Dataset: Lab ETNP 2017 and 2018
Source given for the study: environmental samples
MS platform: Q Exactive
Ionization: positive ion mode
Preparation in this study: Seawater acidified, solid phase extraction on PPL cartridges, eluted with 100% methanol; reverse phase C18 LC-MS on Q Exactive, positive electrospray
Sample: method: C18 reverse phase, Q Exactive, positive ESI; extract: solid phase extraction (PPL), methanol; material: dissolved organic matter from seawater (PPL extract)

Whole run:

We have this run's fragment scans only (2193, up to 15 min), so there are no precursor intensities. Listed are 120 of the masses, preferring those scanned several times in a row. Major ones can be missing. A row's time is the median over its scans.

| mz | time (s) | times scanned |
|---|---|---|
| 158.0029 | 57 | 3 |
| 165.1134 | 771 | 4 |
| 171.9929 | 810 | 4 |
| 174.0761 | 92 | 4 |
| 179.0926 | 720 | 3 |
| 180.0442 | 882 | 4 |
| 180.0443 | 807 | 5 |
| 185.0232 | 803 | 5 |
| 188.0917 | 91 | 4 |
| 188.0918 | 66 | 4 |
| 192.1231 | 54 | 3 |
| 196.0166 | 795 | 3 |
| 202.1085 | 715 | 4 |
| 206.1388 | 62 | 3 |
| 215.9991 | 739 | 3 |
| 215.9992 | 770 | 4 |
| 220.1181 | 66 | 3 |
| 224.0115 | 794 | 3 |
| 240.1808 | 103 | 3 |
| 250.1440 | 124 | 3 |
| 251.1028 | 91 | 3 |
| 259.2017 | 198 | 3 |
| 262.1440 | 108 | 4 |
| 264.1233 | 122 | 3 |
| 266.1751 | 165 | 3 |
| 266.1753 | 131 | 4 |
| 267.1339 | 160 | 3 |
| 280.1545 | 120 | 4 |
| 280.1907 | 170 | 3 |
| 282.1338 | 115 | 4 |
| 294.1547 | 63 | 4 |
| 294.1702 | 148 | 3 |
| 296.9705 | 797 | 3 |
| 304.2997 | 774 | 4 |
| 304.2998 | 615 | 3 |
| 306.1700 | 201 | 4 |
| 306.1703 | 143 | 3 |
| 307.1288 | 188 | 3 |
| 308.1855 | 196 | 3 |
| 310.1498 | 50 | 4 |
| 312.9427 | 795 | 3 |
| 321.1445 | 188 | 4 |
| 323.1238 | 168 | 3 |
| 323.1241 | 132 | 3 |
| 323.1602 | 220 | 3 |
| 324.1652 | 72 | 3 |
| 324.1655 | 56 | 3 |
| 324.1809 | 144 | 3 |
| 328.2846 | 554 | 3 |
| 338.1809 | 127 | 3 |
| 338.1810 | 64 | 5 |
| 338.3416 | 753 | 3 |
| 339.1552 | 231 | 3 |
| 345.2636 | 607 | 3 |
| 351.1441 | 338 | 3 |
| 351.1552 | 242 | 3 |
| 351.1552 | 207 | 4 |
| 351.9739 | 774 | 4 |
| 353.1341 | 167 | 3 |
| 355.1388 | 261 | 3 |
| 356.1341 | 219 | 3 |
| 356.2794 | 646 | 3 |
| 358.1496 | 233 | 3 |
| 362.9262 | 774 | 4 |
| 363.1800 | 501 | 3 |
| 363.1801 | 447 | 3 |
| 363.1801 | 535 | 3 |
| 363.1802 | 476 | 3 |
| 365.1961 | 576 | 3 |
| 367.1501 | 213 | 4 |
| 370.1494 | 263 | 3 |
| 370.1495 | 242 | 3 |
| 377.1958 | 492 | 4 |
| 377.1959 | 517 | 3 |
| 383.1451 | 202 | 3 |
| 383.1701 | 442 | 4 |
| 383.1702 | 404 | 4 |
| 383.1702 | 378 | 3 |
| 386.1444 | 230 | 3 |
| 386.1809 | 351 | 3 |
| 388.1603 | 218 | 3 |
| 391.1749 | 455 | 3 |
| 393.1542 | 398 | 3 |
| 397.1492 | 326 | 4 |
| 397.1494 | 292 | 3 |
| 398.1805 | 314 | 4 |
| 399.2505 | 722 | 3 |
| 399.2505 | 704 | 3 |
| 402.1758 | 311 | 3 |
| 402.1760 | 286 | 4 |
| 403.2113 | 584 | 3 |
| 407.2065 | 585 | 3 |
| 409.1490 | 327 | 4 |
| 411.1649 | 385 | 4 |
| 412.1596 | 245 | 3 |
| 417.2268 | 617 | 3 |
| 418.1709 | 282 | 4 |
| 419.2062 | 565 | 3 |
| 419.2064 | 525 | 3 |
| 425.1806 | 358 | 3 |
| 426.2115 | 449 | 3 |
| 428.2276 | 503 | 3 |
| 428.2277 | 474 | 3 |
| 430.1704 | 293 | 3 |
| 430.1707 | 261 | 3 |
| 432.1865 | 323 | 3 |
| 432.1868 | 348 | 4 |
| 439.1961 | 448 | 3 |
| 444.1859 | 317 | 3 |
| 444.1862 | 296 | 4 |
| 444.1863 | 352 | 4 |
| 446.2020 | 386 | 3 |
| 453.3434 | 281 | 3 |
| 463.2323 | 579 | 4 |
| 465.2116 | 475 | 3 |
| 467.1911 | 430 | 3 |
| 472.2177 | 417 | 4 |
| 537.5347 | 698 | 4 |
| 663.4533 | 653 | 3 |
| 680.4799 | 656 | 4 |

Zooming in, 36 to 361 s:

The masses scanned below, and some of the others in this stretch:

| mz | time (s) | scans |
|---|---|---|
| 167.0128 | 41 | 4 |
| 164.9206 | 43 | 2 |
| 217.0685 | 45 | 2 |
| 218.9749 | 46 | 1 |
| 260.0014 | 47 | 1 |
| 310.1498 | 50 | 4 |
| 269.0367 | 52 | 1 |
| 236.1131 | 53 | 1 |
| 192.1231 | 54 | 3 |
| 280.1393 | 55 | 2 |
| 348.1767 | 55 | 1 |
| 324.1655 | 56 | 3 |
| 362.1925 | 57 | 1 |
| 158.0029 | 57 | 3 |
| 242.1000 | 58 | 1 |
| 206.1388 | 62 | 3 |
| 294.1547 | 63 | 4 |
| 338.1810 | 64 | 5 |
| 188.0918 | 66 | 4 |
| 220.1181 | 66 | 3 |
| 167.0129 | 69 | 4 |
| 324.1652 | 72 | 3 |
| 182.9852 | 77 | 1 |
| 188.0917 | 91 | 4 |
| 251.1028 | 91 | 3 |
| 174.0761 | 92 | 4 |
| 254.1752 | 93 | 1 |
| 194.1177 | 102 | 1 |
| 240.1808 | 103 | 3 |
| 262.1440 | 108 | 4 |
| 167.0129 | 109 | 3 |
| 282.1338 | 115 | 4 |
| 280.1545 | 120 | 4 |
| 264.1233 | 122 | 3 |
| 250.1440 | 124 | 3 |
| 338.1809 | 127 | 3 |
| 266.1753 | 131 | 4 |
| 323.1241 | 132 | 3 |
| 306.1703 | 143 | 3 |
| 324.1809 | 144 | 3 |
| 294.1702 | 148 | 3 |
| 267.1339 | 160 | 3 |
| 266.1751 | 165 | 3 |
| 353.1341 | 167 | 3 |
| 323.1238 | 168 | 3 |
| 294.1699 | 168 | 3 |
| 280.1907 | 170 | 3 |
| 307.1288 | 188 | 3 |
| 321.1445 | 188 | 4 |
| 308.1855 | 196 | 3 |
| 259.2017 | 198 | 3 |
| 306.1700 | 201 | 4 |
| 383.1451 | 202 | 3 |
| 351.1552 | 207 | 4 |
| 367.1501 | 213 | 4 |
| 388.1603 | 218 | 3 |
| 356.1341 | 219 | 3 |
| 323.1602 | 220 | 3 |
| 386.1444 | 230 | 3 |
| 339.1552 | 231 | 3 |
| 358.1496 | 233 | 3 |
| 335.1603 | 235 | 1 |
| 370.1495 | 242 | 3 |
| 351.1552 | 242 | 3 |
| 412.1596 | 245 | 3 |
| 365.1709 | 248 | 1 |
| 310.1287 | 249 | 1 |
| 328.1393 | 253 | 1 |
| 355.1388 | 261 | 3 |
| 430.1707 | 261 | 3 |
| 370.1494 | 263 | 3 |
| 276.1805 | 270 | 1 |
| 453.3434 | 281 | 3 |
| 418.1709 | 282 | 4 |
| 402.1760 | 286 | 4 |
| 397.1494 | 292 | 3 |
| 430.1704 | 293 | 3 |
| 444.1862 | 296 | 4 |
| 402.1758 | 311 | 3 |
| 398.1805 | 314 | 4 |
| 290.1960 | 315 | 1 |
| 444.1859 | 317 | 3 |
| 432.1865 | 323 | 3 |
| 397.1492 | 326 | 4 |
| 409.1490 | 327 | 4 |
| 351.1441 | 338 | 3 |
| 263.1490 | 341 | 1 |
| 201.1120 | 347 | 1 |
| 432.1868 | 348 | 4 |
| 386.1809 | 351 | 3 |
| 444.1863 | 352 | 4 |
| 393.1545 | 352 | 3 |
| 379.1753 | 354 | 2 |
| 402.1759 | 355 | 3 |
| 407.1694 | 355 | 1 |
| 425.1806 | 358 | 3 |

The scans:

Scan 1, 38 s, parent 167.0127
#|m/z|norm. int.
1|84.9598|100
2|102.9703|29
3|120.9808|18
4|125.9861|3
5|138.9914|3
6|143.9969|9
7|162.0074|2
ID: Reads as inorganic or metal-containing ion.

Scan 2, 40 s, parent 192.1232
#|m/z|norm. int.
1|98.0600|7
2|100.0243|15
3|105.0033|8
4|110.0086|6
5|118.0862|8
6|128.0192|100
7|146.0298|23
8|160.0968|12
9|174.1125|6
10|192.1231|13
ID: Tentative composition C8H18NO4+. Much of the strong signal is not assigned to this ion.

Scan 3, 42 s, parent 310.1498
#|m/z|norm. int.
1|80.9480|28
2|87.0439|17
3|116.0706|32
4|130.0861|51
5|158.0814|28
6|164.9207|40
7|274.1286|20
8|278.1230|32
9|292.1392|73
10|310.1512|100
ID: C12H24NO8+; most likely C12H23NO8 as [M+H]+. No structure assigned.
Assigned peaks:
- m/z 87.0439 C4H7O2+
- m/z 116.0706 C5H10NO2+ loss of C7H14O6
- m/z 130.0861 C6H12NO2+ loss of C6H12O6
- m/z 158.0814 C7H12NO3+ loss of C5H12O5
- m/z 274.1286 C12H20NO6+ loss of 2 H2O
- m/z 278.1230 C11H20NO7+ loss of CH4O
- m/z 292.1392 C12H22NO7+ loss of H2O
- m/z 310.1512 C12H24NO8+ precursor

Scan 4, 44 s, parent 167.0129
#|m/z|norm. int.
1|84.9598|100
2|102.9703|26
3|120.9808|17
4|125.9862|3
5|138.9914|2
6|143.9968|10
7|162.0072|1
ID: Reads as inorganic or metal-containing ion.

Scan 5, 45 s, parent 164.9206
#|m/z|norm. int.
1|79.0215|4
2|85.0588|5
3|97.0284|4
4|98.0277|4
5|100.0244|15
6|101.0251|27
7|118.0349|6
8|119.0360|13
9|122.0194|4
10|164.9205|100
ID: Formula: undetermined. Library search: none.

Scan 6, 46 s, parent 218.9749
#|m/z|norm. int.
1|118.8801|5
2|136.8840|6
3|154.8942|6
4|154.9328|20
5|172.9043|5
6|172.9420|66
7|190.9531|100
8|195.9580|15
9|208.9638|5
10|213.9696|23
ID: Reads as inorganic or metal-containing ion.

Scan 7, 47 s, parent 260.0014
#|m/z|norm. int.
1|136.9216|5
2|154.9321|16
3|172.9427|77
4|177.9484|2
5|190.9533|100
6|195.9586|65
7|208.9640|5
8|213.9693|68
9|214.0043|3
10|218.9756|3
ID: Reads as inorganic or metal-containing ion.

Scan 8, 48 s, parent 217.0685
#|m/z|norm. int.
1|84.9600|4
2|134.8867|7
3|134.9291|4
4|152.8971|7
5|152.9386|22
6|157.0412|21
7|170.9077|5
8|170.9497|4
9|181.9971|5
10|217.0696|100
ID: Tentative composition C7H14NaO6+. This scan alone may not settle the call.

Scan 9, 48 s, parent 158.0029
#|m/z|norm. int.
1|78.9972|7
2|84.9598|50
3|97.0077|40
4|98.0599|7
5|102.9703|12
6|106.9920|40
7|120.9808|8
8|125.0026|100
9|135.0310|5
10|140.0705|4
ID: Likely calcium adduct ion: CaC6H4N3+.

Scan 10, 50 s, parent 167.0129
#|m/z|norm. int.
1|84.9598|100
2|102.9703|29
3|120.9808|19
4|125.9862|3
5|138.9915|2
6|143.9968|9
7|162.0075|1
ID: Reads as inorganic or metal-containing ion.

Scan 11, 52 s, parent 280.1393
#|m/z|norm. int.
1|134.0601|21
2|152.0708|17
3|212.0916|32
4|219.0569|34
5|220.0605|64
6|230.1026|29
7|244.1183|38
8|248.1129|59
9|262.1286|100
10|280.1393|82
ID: C11H22NO7+; most likely C11H21NO7 as [M+H]+. No structure assigned.
Assigned peaks:
- m/z 134.0601 C8H8NO+
- m/z 152.0708 C8H10NO2+
- m/z 212.0916 C10H14NO4+
- m/z 230.1026 C10H16NO5+
- m/z 244.1183 C11H18NO5+ loss of 2 H2O
- m/z 248.1129 C10H18NO6+ loss of CH4O
- m/z 262.1286 C11H20NO6+ loss of H2O
- m/z 280.1393 C11H22NO7+ precursor

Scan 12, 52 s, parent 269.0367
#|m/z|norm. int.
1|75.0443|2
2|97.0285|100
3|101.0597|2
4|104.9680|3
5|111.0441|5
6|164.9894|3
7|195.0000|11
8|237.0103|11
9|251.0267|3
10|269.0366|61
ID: Losses from the precursor: CH4O to 237.0103. Candidate ion formulas, none certain: C16H10ClO2+, score 0.17. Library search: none.

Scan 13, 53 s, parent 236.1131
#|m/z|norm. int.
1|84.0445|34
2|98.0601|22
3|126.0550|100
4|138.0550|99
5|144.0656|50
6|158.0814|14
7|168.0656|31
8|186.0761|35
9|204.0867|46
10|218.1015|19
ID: Likely Methyl 2-acetamido-2-deoxy-glucopyranoside, COC1OC(CO)C(O)C(O)C1NC(C)=O or a close isomer (C9H17NO6, [M+H]+).
Assigned peaks:
- m/z 84.0445 C4H6NO+ loss of C5H12O5
- m/z 98.0601 C5H8NO+ loss of C4H10O5
- m/z 126.0550 C6H8NO2+
- m/z 138.0550 C7H8NO2+
- m/z 144.0656 C6H10NO3+ loss of C3H8O3
- m/z 158.0814 C7H12NO3+ loss of C2H6O3
- m/z 168.0656 C8H10NO3+
- m/z 186.0761 C8H12NO4+
- m/z 204.0867 C8H14NO5+ loss of CH4O
- m/z 218.1015 C9H16NO5+ loss of H2O

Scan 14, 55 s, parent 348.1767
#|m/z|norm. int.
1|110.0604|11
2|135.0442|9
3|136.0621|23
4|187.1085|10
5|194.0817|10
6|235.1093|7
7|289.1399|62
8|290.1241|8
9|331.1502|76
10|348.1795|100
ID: Losses from the precursor: NH3 to 331.1502. Candidate ion formulas, none certain: C14H26N3O7+, score 0.84; C15H30N3O2S2+, score 0.15. If right, neutral C14H25N3O7, [M+H]+. Under C14H26N3O7+: assigned ions: 331.1502 C14H23N2O7+, 290.1241 C12H20NO7+, 289.1399 C12H21N2O6+, 187.1085 C8H15N2O3+, 135.0442 C8H7O2+, 110.0604 C6H8NO+. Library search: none.

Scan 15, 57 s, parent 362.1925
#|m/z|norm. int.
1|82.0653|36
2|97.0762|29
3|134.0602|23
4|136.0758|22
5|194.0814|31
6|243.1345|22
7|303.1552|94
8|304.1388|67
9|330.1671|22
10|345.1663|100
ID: Losses from the precursor: NH3 to 345.1663, CH4O to 330.1671. Candidate ion formulas, none certain: C15H28N3O7+, score 0.87. If right, neutral C15H27N3O7, [M+H]+. Under C15H28N3O7+: fragment formulas: 345.1663 C15H25N2O7+, 304.1388 C13H22NO7+, 303.1552 C13H23N2O6+, 243.1345 C11H19N2O4+, 194.0814 C10H12NO3+, 136.0758 C8H10NO+, 134.0602 C8H8NO+, 97.0762 C5H9N2+, 82.0653 C5H8N+. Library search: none.

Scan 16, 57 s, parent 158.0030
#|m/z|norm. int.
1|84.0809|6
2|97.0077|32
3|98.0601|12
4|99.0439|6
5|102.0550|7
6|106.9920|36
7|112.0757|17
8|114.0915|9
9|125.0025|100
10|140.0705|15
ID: Formula: undetermined. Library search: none.

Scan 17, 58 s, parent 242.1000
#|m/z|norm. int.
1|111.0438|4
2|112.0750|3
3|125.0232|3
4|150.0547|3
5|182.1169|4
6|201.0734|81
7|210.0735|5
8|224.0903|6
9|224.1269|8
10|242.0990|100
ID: Tentative composition C9H17NNaO5+. This scan alone may not settle the call.
Assigned peaks:
- m/z 111.0438 C6H7O2+
- m/z 201.0734 C7H14NaO5+ loss of C2H3N
- m/z 210.0735 C8H13NNaO4+ loss of CH4O
- m/z 224.0903 C9H15NNaO4+ loss of H2O
- m/z 242.0990 C9H17NNaO5+ precursor

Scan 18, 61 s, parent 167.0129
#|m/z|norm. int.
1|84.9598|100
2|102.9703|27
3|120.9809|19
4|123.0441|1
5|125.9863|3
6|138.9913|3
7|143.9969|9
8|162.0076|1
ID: Reads as inorganic or metal-containing ion.

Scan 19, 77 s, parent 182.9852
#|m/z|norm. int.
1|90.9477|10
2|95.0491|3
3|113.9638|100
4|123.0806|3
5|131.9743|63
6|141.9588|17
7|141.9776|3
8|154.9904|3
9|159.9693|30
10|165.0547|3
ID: Reads as inorganic or metal-containing ion. This scan alone may not settle the call.

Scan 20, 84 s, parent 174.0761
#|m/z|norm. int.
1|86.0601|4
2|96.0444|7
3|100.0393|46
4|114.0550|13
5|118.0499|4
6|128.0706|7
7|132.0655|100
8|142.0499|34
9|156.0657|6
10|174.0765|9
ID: C7H12NO4+; most likely C7H11NO4 as [M+H]+. No structure assigned.
Assigned peaks:
- m/z 96.0444 C5H6NO+ loss of C2H6O3
- m/z 100.0393 C4H6NO2+ loss of C3H6O2
- m/z 114.0550 C5H8NO2+ loss of C2H4O2
- m/z 128.0706 C6H10NO2+ loss of CH2O2
- m/z 132.0655 C5H10NO3+ loss of C2H2O
- m/z 142.0499 C6H8NO3+ loss of CH4O
- m/z 156.0657 C7H10NO3+ loss of H2O
- m/z 174.0765 C7H12NO4+ precursor

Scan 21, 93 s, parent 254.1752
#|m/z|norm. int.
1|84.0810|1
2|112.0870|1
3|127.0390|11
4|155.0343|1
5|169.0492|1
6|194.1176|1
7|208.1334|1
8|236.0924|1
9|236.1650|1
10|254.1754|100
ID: Tentative composition C14H24NO3+.
Assigned peaks:
- m/z 84.0810 C5H10N+ loss of C9H14O3
- m/z 127.0390 C6H7O3+ loss of C8H17N
- m/z 194.1176 C11H16NO2+ loss of C3H8O
- m/z 208.1334 C12H18NO2+ loss of C2H6O
- m/z 236.1650 C14H22NO2+ loss of H2O
- m/z 254.1754 C14H24NO3+ precursor

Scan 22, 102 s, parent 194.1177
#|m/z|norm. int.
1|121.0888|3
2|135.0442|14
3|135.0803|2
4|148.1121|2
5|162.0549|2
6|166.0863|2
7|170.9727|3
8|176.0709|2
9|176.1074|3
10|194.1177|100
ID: C11H16NO2+; most likely C11H15NO2 as [M+H]+. No structure assigned.
Assigned peaks:
- m/z 121.0888 C8H11N+•
- m/z 135.0442 C8H7O2+ loss of C3H9N
- m/z 135.0803 C9H11O+ loss of C2H5NO
- m/z 148.1121 C10H14N+ loss of CH2O2
- m/z 166.0863 C9H12NO2+ loss of C2H4
- m/z 176.1074 C11H14NO+ loss of H2O
- m/z 194.1177 C11H16NO2+ precursor

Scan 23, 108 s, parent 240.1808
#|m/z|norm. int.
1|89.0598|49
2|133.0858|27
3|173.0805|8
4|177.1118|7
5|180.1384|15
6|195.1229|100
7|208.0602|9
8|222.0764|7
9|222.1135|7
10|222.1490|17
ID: C10H26NO5+; most likely C10H22O5 as [M+NH4]+. No structure assigned. This scan alone may not settle the call.
Assigned peaks:
- m/z 89.0598 C4H9O2+
- m/z 177.1118 C8H17O4+
- m/z 195.1229 C8H19O5+ loss of C2H7N

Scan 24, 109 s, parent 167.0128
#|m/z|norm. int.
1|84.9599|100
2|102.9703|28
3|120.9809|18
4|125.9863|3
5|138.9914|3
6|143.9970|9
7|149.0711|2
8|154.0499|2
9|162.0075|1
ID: Reads as inorganic or metal-containing ion.

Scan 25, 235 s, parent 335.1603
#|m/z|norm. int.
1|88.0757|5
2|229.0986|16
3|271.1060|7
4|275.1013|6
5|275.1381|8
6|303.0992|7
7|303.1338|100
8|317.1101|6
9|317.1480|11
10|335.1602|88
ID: Ion formula C17H23N2O5+; adduct and structure open.
Assigned peaks:
- m/z 88.0757 C4H10NO+
- m/z 275.1381 C15H19N2O3+ loss of C2H4O2
- m/z 303.1338 C16H19N2O4+ loss of CH4O
- m/z 335.1602 C17H23N2O5+ precursor

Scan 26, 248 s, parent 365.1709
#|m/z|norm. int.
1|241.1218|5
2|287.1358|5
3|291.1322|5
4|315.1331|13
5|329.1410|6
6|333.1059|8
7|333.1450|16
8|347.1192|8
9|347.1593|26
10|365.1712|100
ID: Ion formula C18H25N2O6+; adduct and structure open.
Assigned peaks:
- m/z 241.1218 C16H17O2+ loss of C2H8N2O4
- m/z 287.1358 C13H21NO6+•
- m/z 315.1331 C17H19N2O4+
- m/z 333.1450 C17H21N2O5+ loss of CH4O
- m/z 347.1593 C18H23N2O5+ loss of H2O
- m/z 365.1712 C18H25N2O6+ precursor

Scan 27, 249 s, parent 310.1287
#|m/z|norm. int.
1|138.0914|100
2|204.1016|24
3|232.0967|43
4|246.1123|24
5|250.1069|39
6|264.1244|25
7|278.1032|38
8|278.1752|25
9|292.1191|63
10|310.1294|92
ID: Ion formula C15H20NO6+; adduct and structure open.
Assigned peaks:
- m/z 138.0914 C8H12NO+ loss of C7H8O5
- m/z 204.1016 C12H14NO2+ loss of C3H6O4
- m/z 232.0967 C13H14NO3+ loss of C2H6O3
- m/z 246.1123 C14H16NO3+ loss of CH2O2 + H2O
- m/z 250.1069 C13H16NO4+ loss of C2H4O2
- m/z 278.1032 C14H16NO5+ loss of CH4O
- m/z 310.1294 C15H20NO6+ precursor

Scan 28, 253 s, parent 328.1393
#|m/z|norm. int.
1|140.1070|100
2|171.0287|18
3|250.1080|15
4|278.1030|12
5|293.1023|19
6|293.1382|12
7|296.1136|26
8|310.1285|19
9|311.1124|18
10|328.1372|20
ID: Ion formula C15H22NO7+; adduct and structure open.
Assigned peaks:
- m/z 140.1070 C8H14NO+ loss of C7H8O6
- m/z 171.0287 C7H7O5+ loss of C8H15NO2
- m/z 250.1080 C13H16NO4+ loss of C2H6O3
- m/z 278.1030 C14H16NO5+
- m/z 293.1023 C15H17O6+ loss of H2O + NH3
- m/z 296.1136 C14H18NO6+ loss of CH4O
- m/z 310.1285 C15H20NO6+ loss of H2O
- m/z 311.1124 C15H19O7+ loss of NH3
- m/z 328.1372 C15H22NO7+ precursor

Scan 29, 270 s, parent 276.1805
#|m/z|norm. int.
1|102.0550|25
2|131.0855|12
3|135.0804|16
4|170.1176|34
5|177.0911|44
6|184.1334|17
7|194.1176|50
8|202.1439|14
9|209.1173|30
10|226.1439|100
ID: C13H26NO5+; most likely C13H25NO5 as [M+H]+. No structure assigned.
Assigned peaks:
- m/z 102.0550 C4H8NO2+ loss of C9H18O3
- m/z 131.0855 C10H11+
- m/z 135.0804 C9H11O+
- m/z 170.1176 C9H16NO2+ loss of C4H10O3
- m/z 177.0911 C11H13O2+
- m/z 184.1334 C10H18NO2+ loss of C3H8O3
- m/z 194.1176 C11H16NO2+
- m/z 202.1439 C10H20NO3+ loss of C3H6O2
- m/z 209.1173 C12H17O3+
- m/z 226.1439 C12H20NO3+

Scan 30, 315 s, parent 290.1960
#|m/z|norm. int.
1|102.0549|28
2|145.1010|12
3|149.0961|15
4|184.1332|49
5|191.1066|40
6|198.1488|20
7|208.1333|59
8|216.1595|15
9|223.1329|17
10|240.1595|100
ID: C14H28NO5+; most likely C14H27NO5 as [M+H]+. No structure assigned.
Assigned peaks:
- m/z 102.0549 C4H8NO2+ loss of C10H20O3
- m/z 145.1010 C11H13+
- m/z 149.0961 C10H13O+
- m/z 184.1332 C10H18NO2+ loss of C4H10O3
- m/z 191.1066 C12H15O2+
- m/z 198.1488 C11H20NO2+ loss of C3H8O3
- m/z 208.1333 C12H18NO2+
- m/z 216.1595 C11H22NO3+ loss of C3H6O2
- m/z 223.1329 C13H19O3+
- m/z 240.1595 C13H22NO3+

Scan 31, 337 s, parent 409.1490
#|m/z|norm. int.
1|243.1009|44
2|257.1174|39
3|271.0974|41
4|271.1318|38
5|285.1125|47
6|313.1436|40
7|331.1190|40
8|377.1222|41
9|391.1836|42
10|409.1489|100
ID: C20H25O9+; most likely C20H24O9 as [M+H]+. No structure assigned.
Ranked candidates for C20H24O9 [M+H]+:
- COC(=O)C(C)C1OC(=O)C=C2C1C(O)C1OC(=O)C3(C)C(O)C4OC4C2(C)C13 (in silico) 0.08
- CC1C(=O)OC2CC34C5OC(=O)C3(OC3OC(=O)C(O)C34C(C(C)(C)C)C5O)C21 0.04
- C=C(C(=O)OC)C1CC(=O)CC2OC3C(CC(C)(O)CC2=O)OC(=O)C32OC2C1 0.03
- none of these 0.85
Assigned peaks:
- m/z 243.1009 C15H15O3+ loss of C5H10O6
- m/z 257.1174 C16H17O3+ loss of C4H8O6
- m/z 271.0974 C16H15O4+ loss of C4H10O5
- m/z 285.1125 C17H17O4+ loss of C3H8O5
- m/z 313.1436 C19H21O4+ loss of CH4O5
- m/z 377.1222 C19H21O8+ loss of CH4O
- m/z 409.1489 C20H25O9+ precursor

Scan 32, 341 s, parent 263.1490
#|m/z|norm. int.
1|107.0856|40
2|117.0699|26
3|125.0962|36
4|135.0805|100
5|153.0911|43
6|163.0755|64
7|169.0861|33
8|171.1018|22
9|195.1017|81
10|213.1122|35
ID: C12H23O6+; most likely C12H22O6 as [M+H]+. No structure assigned.
Assigned peaks:
- m/z 107.0856 C8H11+
- m/z 117.0699 C9H9+
- m/z 125.0962 C8H13O+ loss of C4H10O5
- m/z 135.0805 C9H11O+
- m/z 153.0911 C9H13O2+
- m/z 163.0755 C10H11O2+
- m/z 169.0861 C9H13O3+
- m/z 171.1018 C9H15O3+ loss of C3H8O3
- m/z 195.1017 C11H15O3+
- m/z 213.1122 C11H17O4+

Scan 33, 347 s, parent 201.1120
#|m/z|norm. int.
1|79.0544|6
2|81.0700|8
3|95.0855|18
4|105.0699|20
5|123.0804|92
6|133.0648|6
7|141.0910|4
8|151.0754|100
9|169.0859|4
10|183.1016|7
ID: Ion formula C10H17O4+; adduct and structure open.
Assigned peaks:
- m/z 79.0544 C6H7+ loss of C4H10O4
- m/z 81.0700 C6H9+ loss of C4H8O4
- m/z 95.0855 C7H11+ loss of C3H6O4
- m/z 105.0699 C8H9+
- m/z 123.0804 C8H11O+ loss of C2H6O3
- m/z 133.0648 C9H9O+
- m/z 141.0910 C8H13O2+ loss of C2H4O2
- m/z 151.0754 C9H11O2+
- m/z 169.0859 C9H13O3+ loss of CH4O
- m/z 183.1016 C10H15O3+ loss of H2O

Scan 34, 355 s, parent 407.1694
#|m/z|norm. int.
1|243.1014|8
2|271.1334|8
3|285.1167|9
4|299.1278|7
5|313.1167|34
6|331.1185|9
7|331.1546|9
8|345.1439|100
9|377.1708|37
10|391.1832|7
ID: Tentative composition C21H27O8+. Much of the strong signal is not assigned to this ion.

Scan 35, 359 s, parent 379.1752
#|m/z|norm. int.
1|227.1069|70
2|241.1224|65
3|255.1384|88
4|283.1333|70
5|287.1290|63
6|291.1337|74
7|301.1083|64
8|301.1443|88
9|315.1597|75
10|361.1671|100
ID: C20H27O7+; most likely C20H26O7 as [M+H]+. No structure assigned.
Assigned peaks:
- m/z 227.1069 C15H15O2+ loss of C5H12O5
- m/z 241.1224 C16H17O2+ loss of C4H10O5
- m/z 255.1384 C17H19O2+ loss of C3H8O5
- m/z 283.1333 C18H19O3+
- m/z 301.1443 C18H21O4+ loss of C2H6O3
- m/z 315.1597 C19H23O4+ loss of CH2O2 + H2O

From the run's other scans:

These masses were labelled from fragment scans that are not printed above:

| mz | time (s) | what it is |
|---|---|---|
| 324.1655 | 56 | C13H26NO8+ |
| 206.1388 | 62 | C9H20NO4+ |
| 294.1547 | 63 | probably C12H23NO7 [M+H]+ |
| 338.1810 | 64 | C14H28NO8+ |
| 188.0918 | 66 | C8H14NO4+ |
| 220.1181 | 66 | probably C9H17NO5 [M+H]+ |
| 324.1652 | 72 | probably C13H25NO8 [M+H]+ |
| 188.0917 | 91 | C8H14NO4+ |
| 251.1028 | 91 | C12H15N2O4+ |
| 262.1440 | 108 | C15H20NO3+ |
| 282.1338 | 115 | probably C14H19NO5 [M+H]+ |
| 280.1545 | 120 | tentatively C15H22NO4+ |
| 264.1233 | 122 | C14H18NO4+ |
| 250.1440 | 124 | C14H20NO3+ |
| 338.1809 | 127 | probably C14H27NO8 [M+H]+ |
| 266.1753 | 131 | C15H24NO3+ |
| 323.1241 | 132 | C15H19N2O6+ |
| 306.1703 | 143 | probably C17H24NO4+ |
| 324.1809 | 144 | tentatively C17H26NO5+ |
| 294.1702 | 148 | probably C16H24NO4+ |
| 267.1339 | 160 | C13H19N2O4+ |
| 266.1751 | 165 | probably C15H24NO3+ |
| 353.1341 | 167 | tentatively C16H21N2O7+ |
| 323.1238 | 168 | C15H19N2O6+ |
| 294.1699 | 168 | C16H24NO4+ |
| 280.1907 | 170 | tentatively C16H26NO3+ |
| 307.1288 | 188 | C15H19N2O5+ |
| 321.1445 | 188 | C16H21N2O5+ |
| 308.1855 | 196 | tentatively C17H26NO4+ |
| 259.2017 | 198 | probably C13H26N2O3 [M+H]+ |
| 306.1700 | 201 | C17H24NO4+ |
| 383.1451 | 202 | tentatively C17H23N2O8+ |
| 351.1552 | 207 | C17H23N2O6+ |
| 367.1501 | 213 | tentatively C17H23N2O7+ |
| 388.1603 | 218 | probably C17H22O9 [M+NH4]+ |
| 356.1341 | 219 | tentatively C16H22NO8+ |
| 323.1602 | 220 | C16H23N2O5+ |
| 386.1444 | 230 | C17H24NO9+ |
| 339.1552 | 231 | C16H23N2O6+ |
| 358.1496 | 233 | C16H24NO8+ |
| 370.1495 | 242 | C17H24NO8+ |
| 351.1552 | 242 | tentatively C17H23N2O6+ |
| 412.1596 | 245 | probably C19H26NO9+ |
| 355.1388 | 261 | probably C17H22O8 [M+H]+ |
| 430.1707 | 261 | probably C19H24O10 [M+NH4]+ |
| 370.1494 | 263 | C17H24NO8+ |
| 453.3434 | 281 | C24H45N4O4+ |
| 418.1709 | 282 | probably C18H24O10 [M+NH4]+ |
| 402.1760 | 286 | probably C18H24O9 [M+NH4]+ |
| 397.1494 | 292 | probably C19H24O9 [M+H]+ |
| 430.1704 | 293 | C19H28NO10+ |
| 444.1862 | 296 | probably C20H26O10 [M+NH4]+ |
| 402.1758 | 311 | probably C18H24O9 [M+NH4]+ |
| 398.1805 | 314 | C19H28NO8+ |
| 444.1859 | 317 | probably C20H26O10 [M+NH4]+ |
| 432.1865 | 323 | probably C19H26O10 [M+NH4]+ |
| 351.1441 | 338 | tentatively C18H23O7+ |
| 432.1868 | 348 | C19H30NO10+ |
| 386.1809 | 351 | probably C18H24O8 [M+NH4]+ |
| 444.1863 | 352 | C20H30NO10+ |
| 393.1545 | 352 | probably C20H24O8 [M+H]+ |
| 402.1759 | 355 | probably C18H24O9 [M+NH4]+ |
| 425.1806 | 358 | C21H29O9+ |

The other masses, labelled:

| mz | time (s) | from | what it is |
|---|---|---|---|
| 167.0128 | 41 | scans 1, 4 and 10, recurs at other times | probably an inorganic or metal-containing ion (perhaps background, or a peak's tail) |
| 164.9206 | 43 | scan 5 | unlabelled |
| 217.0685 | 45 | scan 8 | tentatively C7H14NaO6+ |
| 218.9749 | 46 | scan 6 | probably an inorganic or metal-containing ion |
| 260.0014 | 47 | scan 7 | probably an inorganic or metal-containing ion |
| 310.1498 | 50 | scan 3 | probably C12H23NO8 [M+H]+ |
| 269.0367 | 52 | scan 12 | unlabelled |
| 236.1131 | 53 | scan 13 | likely Methyl 2-acetamido-2-deoxy-glucopyranoside or an isomer, C9H17NO6 [M+H]+ |
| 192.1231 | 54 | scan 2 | tentatively C8H18NO4+ (the spectrum may be mixed) |
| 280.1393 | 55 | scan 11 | probably C11H21NO7 [M+H]+ |
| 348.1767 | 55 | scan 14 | unlabelled |
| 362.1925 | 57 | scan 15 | unlabelled |
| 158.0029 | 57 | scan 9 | probably a calcium adduct ion |
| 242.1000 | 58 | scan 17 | tentatively C9H17NNaO5+ |
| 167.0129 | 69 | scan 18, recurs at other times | probably an inorganic or metal-containing ion (perhaps background, or a peak's tail) |
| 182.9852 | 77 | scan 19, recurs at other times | probably an inorganic or metal-containing ion (perhaps background, or a peak's tail) |
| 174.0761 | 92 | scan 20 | probably C7H11NO4 [M+H]+ |
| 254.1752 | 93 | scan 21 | tentatively C14H24NO3+ |
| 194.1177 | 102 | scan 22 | probably C11H15NO2 [M+H]+ |
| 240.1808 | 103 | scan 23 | probably C10H22O5 [M+NH4]+ |
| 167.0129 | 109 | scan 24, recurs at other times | probably an inorganic or metal-containing ion (perhaps background, or a peak's tail) |
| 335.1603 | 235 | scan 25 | C17H23N2O5+ |
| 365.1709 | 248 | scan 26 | C18H25N2O6+ |
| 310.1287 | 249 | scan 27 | C15H20NO6+ |
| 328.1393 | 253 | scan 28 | C15H22NO7+ |
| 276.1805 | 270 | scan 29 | probably C13H25NO5 [M+H]+ |
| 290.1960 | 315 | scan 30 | probably C14H27NO5 [M+H]+ |
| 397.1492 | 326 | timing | probably [M+H-H2O]+ of the molecule that gives 432.1865 (C19H26O10) |
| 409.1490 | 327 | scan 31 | probably C20H24O9 [M+H]+ |
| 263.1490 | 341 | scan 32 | probably C12H22O6 [M+H]+ |
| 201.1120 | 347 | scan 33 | C10H17O4+ |
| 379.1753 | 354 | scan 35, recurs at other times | probably C20H26O7 [M+H]+ (perhaps background, or a peak's tail) |
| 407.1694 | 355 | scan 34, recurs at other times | tentatively C21H27O8+ (the spectrum may be mixed) (perhaps background, or a peak's tail) |

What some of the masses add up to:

- At 323 s, 2 masses probably come from one molecule, C19H26O10: 432.1865 [M+NH4]+ and 397.1492 [M+H-H2O]+.